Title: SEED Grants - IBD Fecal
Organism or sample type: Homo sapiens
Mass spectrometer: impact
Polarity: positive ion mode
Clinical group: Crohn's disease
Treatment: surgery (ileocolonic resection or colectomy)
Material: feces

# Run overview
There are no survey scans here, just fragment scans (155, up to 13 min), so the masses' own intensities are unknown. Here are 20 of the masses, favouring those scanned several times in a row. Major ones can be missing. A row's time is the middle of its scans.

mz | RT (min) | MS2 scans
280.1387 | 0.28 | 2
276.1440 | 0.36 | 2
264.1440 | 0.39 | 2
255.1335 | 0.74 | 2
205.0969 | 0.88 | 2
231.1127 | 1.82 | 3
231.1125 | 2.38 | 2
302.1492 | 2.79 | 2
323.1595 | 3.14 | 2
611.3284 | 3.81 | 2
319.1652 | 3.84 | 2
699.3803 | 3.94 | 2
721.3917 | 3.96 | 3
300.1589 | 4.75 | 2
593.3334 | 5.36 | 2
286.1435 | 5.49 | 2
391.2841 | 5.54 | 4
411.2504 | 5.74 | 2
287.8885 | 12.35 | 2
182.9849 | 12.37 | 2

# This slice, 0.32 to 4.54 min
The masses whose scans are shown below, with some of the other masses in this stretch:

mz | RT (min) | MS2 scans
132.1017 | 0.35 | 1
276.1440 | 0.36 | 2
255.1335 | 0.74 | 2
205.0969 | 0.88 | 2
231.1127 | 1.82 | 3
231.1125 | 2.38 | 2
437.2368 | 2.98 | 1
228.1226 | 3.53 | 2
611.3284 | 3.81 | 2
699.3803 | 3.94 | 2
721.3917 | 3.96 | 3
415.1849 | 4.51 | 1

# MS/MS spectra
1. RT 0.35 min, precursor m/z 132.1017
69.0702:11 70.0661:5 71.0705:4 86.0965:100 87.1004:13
Tentatively Leucine, CC(C)CC(N)C(=O)O or a related isomer (C6H13NO2, [M+H]+). (p = 0.55). Likely class: Carboxylic acids and derivatives.
Peak assignments: 69.0702 = C5H9+ (loss of CH5NO2); 86.0965 = C5H12N+ (loss of CH2O2)

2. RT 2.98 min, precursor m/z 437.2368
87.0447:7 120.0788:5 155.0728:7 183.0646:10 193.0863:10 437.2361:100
Tentatively Nonaethylene glycol, OCCOCCOCCOCCOCCOCCOCCOCCOCCO (C18H38O10, [M+Na]+). (p = 0.65). Likely class: Organooxygen compounds. Another ion of the same compound would help confirm this.
Peak assignments: 87.0447 = C4H7O2+; 183.0646 = C9H11O4+; 193.0863 = C11H13O3+; 437.2361 = C18H38NaO10+ precursor

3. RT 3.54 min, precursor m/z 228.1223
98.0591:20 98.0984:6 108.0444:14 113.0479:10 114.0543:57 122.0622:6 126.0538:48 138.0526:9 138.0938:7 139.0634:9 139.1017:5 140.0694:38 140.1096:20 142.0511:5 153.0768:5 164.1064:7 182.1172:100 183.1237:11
Neutral losses: CH2O2 to 182.1172. Low-mass fragments fit 164.1064 C10H14NO+, 114.0543 C5H8NO2+, 108.0444 C6H6NO+.

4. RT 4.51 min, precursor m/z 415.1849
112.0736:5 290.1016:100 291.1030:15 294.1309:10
Tentative composition C22H27N2O6+. This scan alone may not settle the call. (p = 0.82).
Peak assignments: 290.1016 = C15H16NO5+

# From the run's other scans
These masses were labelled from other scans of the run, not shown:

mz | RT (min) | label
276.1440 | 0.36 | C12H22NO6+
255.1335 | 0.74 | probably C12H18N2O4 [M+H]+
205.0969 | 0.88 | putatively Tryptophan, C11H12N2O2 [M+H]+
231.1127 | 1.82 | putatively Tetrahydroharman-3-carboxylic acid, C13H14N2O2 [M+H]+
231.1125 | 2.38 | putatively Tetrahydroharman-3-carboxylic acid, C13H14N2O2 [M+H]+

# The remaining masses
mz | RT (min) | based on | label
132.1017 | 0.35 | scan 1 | tentatively Leucine or an isomer, C6H13NO2 [M+H]+
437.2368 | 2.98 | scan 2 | tentatively Nonaethylene glycol, C18H38O10 [M+Na]+, usually a lab contaminant
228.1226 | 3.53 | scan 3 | unassigned
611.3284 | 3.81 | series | probably an ethoxylated polymer, one of a series with steps of C2H4O
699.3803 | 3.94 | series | probably an ethoxylated polymer, one of a series with steps of C2H4O
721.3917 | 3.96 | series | probably an ethoxylated polymer, one of a series with steps of C2H4O
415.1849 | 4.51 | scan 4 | tentatively C22H27N2O6+